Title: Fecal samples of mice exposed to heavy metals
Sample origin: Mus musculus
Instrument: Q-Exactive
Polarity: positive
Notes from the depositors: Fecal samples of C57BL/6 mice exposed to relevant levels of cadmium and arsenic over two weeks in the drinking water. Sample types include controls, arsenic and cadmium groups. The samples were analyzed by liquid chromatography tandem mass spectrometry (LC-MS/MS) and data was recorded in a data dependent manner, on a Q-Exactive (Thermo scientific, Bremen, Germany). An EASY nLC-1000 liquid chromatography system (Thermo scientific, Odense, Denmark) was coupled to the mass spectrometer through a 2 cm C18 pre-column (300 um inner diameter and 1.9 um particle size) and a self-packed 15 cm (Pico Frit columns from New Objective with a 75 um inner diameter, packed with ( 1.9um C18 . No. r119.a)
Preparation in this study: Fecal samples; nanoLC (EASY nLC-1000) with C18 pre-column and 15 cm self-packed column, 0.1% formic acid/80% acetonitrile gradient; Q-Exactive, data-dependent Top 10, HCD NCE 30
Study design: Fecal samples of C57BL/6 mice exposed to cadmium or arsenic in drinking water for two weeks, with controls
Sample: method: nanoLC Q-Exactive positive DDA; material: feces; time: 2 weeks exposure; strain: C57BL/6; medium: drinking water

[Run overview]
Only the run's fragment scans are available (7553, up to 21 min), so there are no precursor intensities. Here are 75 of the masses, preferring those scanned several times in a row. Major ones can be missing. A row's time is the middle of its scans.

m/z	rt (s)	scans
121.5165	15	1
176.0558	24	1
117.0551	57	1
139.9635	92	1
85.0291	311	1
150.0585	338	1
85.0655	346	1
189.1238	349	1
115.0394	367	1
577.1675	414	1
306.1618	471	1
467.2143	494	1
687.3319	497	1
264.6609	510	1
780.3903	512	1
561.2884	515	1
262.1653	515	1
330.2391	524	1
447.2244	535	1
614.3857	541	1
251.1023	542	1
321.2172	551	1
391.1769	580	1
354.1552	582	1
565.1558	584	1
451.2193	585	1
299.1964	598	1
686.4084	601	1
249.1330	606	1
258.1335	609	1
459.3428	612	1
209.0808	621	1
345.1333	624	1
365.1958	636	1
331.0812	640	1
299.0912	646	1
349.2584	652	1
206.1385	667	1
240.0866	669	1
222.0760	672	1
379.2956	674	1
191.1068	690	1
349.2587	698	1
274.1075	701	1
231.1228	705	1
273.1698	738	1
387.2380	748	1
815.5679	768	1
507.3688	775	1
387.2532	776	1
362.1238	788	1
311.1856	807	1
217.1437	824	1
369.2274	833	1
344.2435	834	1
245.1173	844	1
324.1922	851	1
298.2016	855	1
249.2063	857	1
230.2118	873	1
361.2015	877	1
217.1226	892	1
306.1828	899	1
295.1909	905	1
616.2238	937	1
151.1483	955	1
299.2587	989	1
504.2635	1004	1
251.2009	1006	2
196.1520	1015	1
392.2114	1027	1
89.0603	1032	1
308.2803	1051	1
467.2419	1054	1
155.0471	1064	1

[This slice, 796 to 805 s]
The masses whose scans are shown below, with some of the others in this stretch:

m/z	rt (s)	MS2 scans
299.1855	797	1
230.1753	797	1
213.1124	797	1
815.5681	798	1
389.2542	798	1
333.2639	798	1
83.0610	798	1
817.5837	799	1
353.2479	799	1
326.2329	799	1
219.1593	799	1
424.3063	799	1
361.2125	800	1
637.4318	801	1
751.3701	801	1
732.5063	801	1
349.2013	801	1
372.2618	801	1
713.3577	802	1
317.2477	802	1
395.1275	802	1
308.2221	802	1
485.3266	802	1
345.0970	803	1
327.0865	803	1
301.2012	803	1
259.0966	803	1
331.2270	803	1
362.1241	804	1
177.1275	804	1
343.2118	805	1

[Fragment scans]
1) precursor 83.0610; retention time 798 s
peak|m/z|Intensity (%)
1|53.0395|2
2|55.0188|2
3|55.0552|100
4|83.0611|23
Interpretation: Ion C4H7N2+, likely [M+H]+ of C4H6N2; structure open.

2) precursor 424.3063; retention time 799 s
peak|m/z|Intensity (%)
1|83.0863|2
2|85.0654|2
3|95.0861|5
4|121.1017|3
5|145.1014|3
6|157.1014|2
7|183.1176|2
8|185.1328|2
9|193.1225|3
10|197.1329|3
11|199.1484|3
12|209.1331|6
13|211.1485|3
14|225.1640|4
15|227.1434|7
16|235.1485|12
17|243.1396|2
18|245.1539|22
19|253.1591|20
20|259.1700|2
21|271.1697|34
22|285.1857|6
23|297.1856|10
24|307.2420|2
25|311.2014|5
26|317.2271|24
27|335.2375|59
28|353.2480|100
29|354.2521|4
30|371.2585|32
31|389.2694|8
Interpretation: Tentatively 7-Ketodeoxycholic acid, CC(CCC(=O)O)C1CCC2C3C(=O)CC4CC(O)CCC4(C)C3CC(O)C12C (C24H38O5, [M+NH4]+). Estimated probability 0.67. Class: Steroids and steroid derivatives.
Structure candidates for C24H38O5 [M+NH4]+, most likely first:
- 7-Ketodeoxycholic acid, CC(CCC(=O)O)C1CCC2C3C(=O)CC4CC(O)CCC4(C)C3CC(O)C12C (0.67)
- none of these (0.33)
Peaks:
- 95.0861: C7H11+
- 209.1331: C16H17+
- 227.1434: C16H19O+
- 311.2014: C21H27O2+
- 335.2375: C24H31O+
- 353.2480: C24H33O2+
- 371.2585: C24H35O3+ (loss of 2 H2O + NH3)
- 389.2694: C24H37O4+ (loss of H2O + NH3)

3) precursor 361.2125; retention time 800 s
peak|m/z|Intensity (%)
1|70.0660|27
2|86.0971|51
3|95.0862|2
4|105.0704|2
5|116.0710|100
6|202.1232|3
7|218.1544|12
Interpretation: Ion C20H29N2O4+, likely [M+H]+ of C20H28N2O4; structure open. Estimated probability 0.99. Class: Carboxylic acids and derivatives.
Peaks:
- 70.0660: C4H8N+
- 86.0971: C5H12N+
- 116.0710: C5H10NO2+
- 218.1544: C14H20NO+

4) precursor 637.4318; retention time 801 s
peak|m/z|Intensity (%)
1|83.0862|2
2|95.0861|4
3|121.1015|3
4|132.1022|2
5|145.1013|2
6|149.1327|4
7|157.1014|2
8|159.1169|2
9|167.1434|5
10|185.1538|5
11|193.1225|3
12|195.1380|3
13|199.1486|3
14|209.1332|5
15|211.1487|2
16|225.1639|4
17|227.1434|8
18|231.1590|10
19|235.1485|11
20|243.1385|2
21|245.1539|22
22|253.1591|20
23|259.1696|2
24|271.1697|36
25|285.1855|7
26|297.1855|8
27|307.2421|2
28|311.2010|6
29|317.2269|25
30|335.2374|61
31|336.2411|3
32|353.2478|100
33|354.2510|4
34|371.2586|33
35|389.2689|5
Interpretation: Best ion formula, uncertain: C36H61O9+. This ion alone may not settle the call. Estimated probability 0.51.
Peaks:
- 167.1434: C11H19O+
- 185.1538: C11H21O2+
- 209.1332: C16H17+
- 227.1434: C16H19O+
- 231.1590: C12H23O4+
- 235.1485: C18H19+
- 245.1539: C16H21O2+
- 253.1591: C18H21O+
- 271.1697: C18H23O2+
- 285.1855: C19H25O2+
- 297.1855: C20H25O2+
- 311.2010: C21H27O2+
- 317.2269: C24H29+
- 335.2374: C24H31O+
- 371.2586: C24H35O3+
- 389.2689: C24H37O4+

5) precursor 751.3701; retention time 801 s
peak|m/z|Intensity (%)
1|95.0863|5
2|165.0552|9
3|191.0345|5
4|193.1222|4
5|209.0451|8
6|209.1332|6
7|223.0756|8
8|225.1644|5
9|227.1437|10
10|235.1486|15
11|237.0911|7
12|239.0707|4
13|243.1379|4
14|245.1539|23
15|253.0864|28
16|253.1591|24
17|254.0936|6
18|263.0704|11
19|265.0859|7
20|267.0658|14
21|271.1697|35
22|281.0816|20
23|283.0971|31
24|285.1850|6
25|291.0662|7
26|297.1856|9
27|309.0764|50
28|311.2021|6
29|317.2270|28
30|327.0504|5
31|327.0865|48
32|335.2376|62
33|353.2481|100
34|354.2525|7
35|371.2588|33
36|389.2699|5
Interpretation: Candidate ion formulas, none certain: C42H55O12+ 0.62. Top candidate: [M+H]+ of C42H54O12. Under C42H55O12+: fragment formulas: 389.2699 C24H37O4+, 371.2588 C24H35O3+, 353.2481 C24H33O2+, 335.2376 C24H31O+, 327.0865 C18H15O6+, 327.0504 C17H11O7+, 317.2270 C24H29+, 311.2021 C21H27O2+, 309.0764 C18H13O5+, 297.1856 C20H25O2+, 291.0662 C18H11O4+, 285.1850 C19H25O2+, 283.0971 C17H15O4+, 281.0816 C17H13O4+, 271.1697 C18H23O2+, 267.0658 C16H11O4+, 265.0859 C17H13O3+, 263.0704 C17H11O3+, 253.1591 C18H21O+, 253.0864 C16H13O3+, 245.1539 C16H21O2+, 243.1379 C16H19O2+, 237.0911 C16H13O2+, 235.1486 C18H19+, 227.1437 C16H19O+, 225.1644 C17H21+, 223.0756 C15H11O2+, 209.1332 C16H17+, 209.0451 C10H9O5+, 193.1222 C12H17O2+, 191.0345 C10H7O4+, 165.0552 C9H9O3+, 95.0863 C7H11+.

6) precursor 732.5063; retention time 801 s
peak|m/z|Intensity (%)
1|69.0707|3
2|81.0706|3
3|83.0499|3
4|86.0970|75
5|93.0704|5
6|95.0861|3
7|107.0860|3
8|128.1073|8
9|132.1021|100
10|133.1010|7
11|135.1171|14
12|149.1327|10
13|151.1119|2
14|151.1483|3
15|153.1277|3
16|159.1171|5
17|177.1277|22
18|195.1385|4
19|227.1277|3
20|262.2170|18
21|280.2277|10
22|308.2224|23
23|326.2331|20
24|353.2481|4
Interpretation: Candidate ion formulas, none certain: C42H70NO9+ 0.70. Top candidate: [M+H]+ of C42H69NO9. Under C42H70NO9+: fragments: 326.2331 C18H32NO4+, 308.2224 C18H30NO3+, 280.2277 C17H30NO2+, 262.2170 C17H28NO+, 195.1385 C12H19O2+, 177.1277 C12H17O+, 159.1171 C12H15+, 149.1327 C11H17+, 135.1171 C10H15+, 133.1010 C10H13+, 132.1021 C6H14NO2+, 128.1073 C7H14NO+, 93.0704 C7H9+, 86.0970 C5H12N+.

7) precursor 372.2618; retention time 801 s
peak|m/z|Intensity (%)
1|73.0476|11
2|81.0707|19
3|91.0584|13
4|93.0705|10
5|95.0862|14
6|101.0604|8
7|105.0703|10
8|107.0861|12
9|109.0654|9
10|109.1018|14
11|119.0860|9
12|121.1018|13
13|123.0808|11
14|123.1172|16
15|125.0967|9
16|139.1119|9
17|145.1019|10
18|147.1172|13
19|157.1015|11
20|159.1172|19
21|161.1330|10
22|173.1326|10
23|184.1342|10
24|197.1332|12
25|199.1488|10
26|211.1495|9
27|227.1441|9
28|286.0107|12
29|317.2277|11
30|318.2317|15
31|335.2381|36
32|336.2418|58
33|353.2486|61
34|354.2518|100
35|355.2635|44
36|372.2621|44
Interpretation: Ion formula C24H35O3+; adduct and structure open. The selected precursor is its M+1 isotope peak. Estimated probability 0.98.

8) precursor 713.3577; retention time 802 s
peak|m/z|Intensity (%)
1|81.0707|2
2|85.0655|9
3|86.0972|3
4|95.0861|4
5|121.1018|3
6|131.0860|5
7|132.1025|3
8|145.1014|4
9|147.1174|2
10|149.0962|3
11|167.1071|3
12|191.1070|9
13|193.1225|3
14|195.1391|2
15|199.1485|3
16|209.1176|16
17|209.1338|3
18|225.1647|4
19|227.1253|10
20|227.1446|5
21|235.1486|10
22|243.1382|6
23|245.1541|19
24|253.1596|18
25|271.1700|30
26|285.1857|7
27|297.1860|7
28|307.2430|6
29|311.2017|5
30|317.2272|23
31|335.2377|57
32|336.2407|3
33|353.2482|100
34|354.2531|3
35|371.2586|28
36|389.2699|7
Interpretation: Small ions: 131.0860 C10H11+, 85.0655 C5H9O+. Candidate ion formulas, none certain: C32H57O17+ 0.26.

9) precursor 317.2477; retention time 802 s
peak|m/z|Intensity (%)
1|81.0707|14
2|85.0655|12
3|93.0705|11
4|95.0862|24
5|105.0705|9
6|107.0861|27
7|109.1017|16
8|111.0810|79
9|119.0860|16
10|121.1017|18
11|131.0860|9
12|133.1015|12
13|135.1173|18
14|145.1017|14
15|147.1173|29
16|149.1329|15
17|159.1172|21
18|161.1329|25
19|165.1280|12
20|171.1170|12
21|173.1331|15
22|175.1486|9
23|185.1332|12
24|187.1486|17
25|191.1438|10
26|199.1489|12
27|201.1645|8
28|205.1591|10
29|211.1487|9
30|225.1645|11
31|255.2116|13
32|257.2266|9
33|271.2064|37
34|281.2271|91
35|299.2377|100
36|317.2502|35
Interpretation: Ion C21H33O2+, likely [M+H]+ of C21H32O2; structure open. Estimated probability 0.79. Class: Steroids and steroid derivatives.
Structure candidates, most likely first:
- CC(=O)C1=CCC2C3CCC4CC(O)CCC4(C)C3CCC12C as [M+H]+ (0.23)
- CC(=O)C1(O)CCC2C3CCC4CC(O)CCC4(C)C3CCC21C as [M+H-H2O]+ (0.05)
- 3alpha,12alpha-Dihydroxy-5beta-pregnan-20-one, CC(=O)C1CCC2C3CCC4CC(O)CCC4(C)C3CC(O)C12C as [M+H-H2O]+ (0.03)
- none of these (0.69)
Peaks:
- 81.0707: C6H9+
- 85.0655: C5H9O+
- 93.0705: C7H9+
- 95.0862: C7H11+
- 105.0705: C8H9+
- 107.0861: C8H11+
- 109.1017: C8H13+
- 111.0810: C7H11O+
- 119.0860: C9H11+
- 121.1017: C9H13+
- 131.0860: C10H11+
- 133.1015: C10H13+
- 135.1173: C10H15+
- 145.1017: C11H13+
- 147.1173: C11H15+
- 149.1329: C11H17+
- 159.1172: C12H15+
- 161.1329: C12H17+
- 165.1280: C11H17O+
- 171.1170: C13H15+
- 173.1331: C13H17+
- 175.1486: C13H19+
- 185.1332: C14H17+
- 187.1486: C14H19+
- 191.1438: C13H19O+
- 199.1489: C15H19+
- 201.1645: C15H21+
- 205.1591: C14H21O+
- 255.2116: C19H27+ (loss of C2H6O2)
- 257.2266: C19H29+ (loss of C2H4O2)
- 271.2064: C19H27O+ (loss of C2H6O)
- 281.2271: C21H29+ (loss of 2 H2O)
- 299.2377: C21H31O+ (loss of H2O)
- 317.2502: precursor

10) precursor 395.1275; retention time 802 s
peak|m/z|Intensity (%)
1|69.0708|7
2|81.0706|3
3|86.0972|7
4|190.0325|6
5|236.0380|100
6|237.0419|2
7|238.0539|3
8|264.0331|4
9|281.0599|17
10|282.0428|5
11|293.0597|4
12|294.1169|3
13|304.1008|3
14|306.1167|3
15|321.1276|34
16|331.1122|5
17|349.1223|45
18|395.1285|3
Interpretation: Ion C18H23N2O6S+, likely [M+H]+ of C18H22N2O6S; structure open. Estimated probability 0.81. Class: Carboxylic acids and derivatives.
Peaks:
- 69.0708: C5H9+
- 86.0972: C5H12N+
- 190.0325: C10H8NOS+
- 236.0380: C11H10NO3S+
- 281.0599: C12H13N2O4S+
- 293.0597: C13H13N2O4S+
- 321.1276: C16H21N2O3S+ (loss of C2H2O3)
- 331.1122: C17H19N2O3S+ (loss of CH2O2 + H2O)
- 349.1223: C17H21N2O4S+ (loss of CH2O2)
- 395.1285: precursor

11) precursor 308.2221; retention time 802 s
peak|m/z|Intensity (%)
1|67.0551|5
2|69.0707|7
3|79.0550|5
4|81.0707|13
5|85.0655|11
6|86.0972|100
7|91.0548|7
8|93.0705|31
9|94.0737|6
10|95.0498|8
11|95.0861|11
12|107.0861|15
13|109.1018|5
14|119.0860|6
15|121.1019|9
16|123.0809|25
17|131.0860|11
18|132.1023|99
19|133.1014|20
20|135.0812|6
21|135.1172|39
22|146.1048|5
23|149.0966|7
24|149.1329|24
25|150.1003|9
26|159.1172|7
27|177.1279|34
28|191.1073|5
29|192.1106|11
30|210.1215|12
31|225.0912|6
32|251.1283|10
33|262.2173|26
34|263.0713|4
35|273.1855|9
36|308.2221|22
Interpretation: Ion formula C18H30NO3+; adduct and structure open. Estimated probability 1.00. Class: Carboxylic acids and derivatives.
Peaks:
- 67.0551: C5H7+
- 69.0707: C5H9+
- 79.0550: C6H7+
- 81.0707: C6H9+
- 85.0655: C5H9O+
- 86.0972: C5H12N+
- 91.0548: C7H7+
- 93.0705: C7H9+
- 95.0498: C6H7O+
- 95.0861: C7H11+
- 107.0861: C8H11+
- 109.1018: C8H13+
- 119.0860: C9H11+
- 121.1019: C9H13+
- 123.0809: C8H11O+
- 131.0860: C10H11+
- 132.1023: C6H14NO2+
- 133.1014: C10H13+
- 135.0812: C9H11O+
- 135.1172: C10H15+
- 149.0966: C10H13O+
- 149.1329: C11H17+
- 159.1172: C12H15+
- 177.1279: C12H17O+
- 191.1073: C12H15O2+
- 262.2173: C17H28NO+ (loss of CH2O2)
- 273.1855: C18H25O2+ (loss of H2O + NH3)
- 308.2221: precursor

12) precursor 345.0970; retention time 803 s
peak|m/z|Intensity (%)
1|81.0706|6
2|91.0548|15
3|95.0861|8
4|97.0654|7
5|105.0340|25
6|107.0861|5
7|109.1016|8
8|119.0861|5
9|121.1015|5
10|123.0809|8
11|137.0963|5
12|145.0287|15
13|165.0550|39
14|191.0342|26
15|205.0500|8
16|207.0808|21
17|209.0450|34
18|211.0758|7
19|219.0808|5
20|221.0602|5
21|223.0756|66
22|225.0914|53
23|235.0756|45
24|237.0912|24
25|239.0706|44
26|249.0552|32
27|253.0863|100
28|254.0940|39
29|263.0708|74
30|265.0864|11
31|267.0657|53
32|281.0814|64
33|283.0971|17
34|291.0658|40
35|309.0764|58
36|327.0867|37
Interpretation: Ion C18H17O7+, likely [M+H]+ of C18H16O7; structure open. Estimated probability 0.96.
Peaks:
- 81.0706: C6H9+
- 91.0548: C7H7+
- 95.0861: C7H11+
- 97.0654: C6H9O+
- 105.0340: C7H5O+
- 107.0861: C8H11+
- 119.0861: C9H11+
- 123.0809: C8H11O+
- 145.0287: C9H5O2+
- 165.0550: C9H9O3+
- 191.0342: C10H7O4+
- 205.0500: C11H9O4+
- 207.0808: C15H11O+
- 209.0450: C10H9O5+
- 211.0758: C14H11O2+
- 219.0808: C16H11O+
- 221.0602: C15H9O2+
- 223.0756: C15H11O2+
- 225.0914: C15H13O2+
- 235.0756: C16H11O2+
- 237.0912: C16H13O2+
- 239.0706: C15H11O3+
- 249.0552: C16H9O3+
- 253.0863: C16H13O3+ (loss of C2H4O4)
- 254.0940: C16H14O3+•
- 263.0708: C17H11O3+
- 265.0864: C17H13O3+ (loss of CH4O4)
- 267.0657: C16H11O4+ (loss of C2H6O3)
- 281.0814: C17H13O4+ (loss of CH2O2 + H2O)
- 283.0971: C17H15O4+ (loss of CH2O3)
- 291.0658: C18H11O4+ (loss of 3 H2O)
- 309.0764: C18H13O5+ (loss of 2 H2O)
- 327.0867: C18H15O6+ (loss of H2O)

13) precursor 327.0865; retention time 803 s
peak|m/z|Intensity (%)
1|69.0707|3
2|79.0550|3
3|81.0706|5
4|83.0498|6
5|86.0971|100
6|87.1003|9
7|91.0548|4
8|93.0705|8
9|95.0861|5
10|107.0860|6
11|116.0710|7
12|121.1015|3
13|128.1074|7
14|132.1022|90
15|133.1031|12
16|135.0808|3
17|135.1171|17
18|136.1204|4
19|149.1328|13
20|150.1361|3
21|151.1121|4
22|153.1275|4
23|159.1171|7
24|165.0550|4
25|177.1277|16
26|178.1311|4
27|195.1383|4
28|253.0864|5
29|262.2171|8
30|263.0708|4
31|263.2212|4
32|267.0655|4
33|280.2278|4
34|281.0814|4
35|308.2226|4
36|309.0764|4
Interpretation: Small ions: 116.0710 C5H10NO2+, 107.0860 C8H11+, 93.0705 C7H9+, 86.0971 C5H12N+, 83.0498 C5H7O+. Often a marker: 86.0971 (leucine or isoleucine immonium); isomers are possible.

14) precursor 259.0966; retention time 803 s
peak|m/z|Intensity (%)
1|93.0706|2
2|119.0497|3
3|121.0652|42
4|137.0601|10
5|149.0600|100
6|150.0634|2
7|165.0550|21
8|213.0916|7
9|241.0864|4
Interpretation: C15H14O4, seen as [M+H]+; assigned to O-Desmethylangolensin, CC(C(=O)c1ccc(O)cc1O)c1ccc(O)cc1. Estimated probability 0.97. Class: Stilbenes.
Structure candidates for C15H14O4 [M+H]+, most likely first:
- O-Desmethylangolensin, CC(C(=O)c1ccc(O)cc1O)c1ccc(O)cc1 (0.97)
- none of these (0.03)
Peaks:
- 121.0652: C8H9O+ (piece *C(C)c1ccc(O)cc1)
- 137.0601: C8H9O2+
- 149.0600: C9H9O2+ (piece *C(=O)C(C)c1ccc(O)cc1)
- 165.0550: C9H9O3+ (piece *C(C)C(=O)c1ccc(O)cc1O)
- 213.0916: C14H13O2+ (loss of CH2O2)

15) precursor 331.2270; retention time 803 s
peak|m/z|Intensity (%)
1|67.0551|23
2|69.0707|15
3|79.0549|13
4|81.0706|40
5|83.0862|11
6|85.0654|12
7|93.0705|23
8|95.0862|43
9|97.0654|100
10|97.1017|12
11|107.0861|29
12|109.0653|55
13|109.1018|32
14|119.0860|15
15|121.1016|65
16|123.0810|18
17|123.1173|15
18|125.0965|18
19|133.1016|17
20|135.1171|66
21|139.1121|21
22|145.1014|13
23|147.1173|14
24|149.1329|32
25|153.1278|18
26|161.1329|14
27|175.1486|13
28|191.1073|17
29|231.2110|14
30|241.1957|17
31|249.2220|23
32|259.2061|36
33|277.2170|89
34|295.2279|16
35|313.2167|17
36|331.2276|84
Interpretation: Ion formula C21H31O3+; adduct and structure open. Estimated probability 0.99.
Peaks:
- 67.0551: C5H7+
- 69.0707: C5H9+
- 79.0549: C6H7+
- 81.0706: C6H9+
- 83.0862: C6H11+
- 85.0654: C5H9O+
- 93.0705: C7H9+
- 95.0862: C7H11+
- 97.0654: C6H9O+
- 97.1017: C7H13+
- 107.0861: C8H11+
- 109.0653: C7H9O+
- 109.1018: C8H13+
- 119.0860: C9H11+
- 121.1016: C9H13+
- 123.0810: C8H11O+
- 123.1173: C9H15+
- 125.0965: C8H13O+
- 133.1016: C10H13+
- 135.1171: C10H15+
- 139.1121: C9H15O+
- 145.1014: C11H13+
- 147.1173: C11H15+
- 149.1329: C11H17+
- 153.1278: C10H17O+
- 161.1329: C12H17+
- 175.1486: C13H19+
- 191.1073: C12H15O2+
- 231.2110: C17H27+
- 241.1957: C18H25+ (loss of C3H6O3)
- 249.2220: C17H29O+ (loss of C4H2O2)
- 259.2061: C18H27O+ (loss of C3H4O2)
- 277.2170: C18H29O2+ (loss of C3H2O)
- 313.2167: C21H29O2+ (loss of H2O)
- 331.2276: precursor

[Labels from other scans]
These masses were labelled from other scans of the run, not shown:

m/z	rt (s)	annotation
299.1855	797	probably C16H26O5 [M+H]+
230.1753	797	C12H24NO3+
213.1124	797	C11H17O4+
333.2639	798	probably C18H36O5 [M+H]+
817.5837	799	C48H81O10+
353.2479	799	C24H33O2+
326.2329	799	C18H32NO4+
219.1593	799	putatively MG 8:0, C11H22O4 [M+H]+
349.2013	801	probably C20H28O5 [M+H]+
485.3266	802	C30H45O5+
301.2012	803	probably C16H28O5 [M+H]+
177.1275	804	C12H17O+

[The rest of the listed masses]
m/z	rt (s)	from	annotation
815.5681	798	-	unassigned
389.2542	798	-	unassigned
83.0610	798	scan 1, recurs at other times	probably C4H6N2 [M+H]+ (perhaps background, or a peak's tail)
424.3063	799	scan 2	tentatively 7-Ketodeoxycholic acid, C24H38O5 [M+NH4]+
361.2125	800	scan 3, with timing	probably C20H28N2O4 [M+H]+, though it may just be [M+2Na-H]+ of the molecule that gives 317.2477 (C21H32O2)
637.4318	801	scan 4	tentatively C36H61O9+
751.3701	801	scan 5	unassigned
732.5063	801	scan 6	unassigned
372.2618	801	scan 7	perhaps an isotope peak of C24H35O3+
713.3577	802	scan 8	unassigned
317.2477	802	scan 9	probably C21H32O2 [M+H]+
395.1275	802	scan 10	probably C18H22N2O6S [M+H]+
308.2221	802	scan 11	C18H30NO3+
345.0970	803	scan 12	probably C18H16O7 [M+H]+
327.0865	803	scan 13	unassigned
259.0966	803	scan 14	O-Desmethylangolensin, C15H14O4 [M+H]+
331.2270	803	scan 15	C21H31O3+
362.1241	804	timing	probably [M+NH4]+ of the molecule that gives 345.0970 (C18H16O7)
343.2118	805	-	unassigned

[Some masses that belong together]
- At 803 s, 2 masses probably come from one molecule, C18H16O7: 345.0970 [M+H]+ and 362.1241 [M+NH4]+.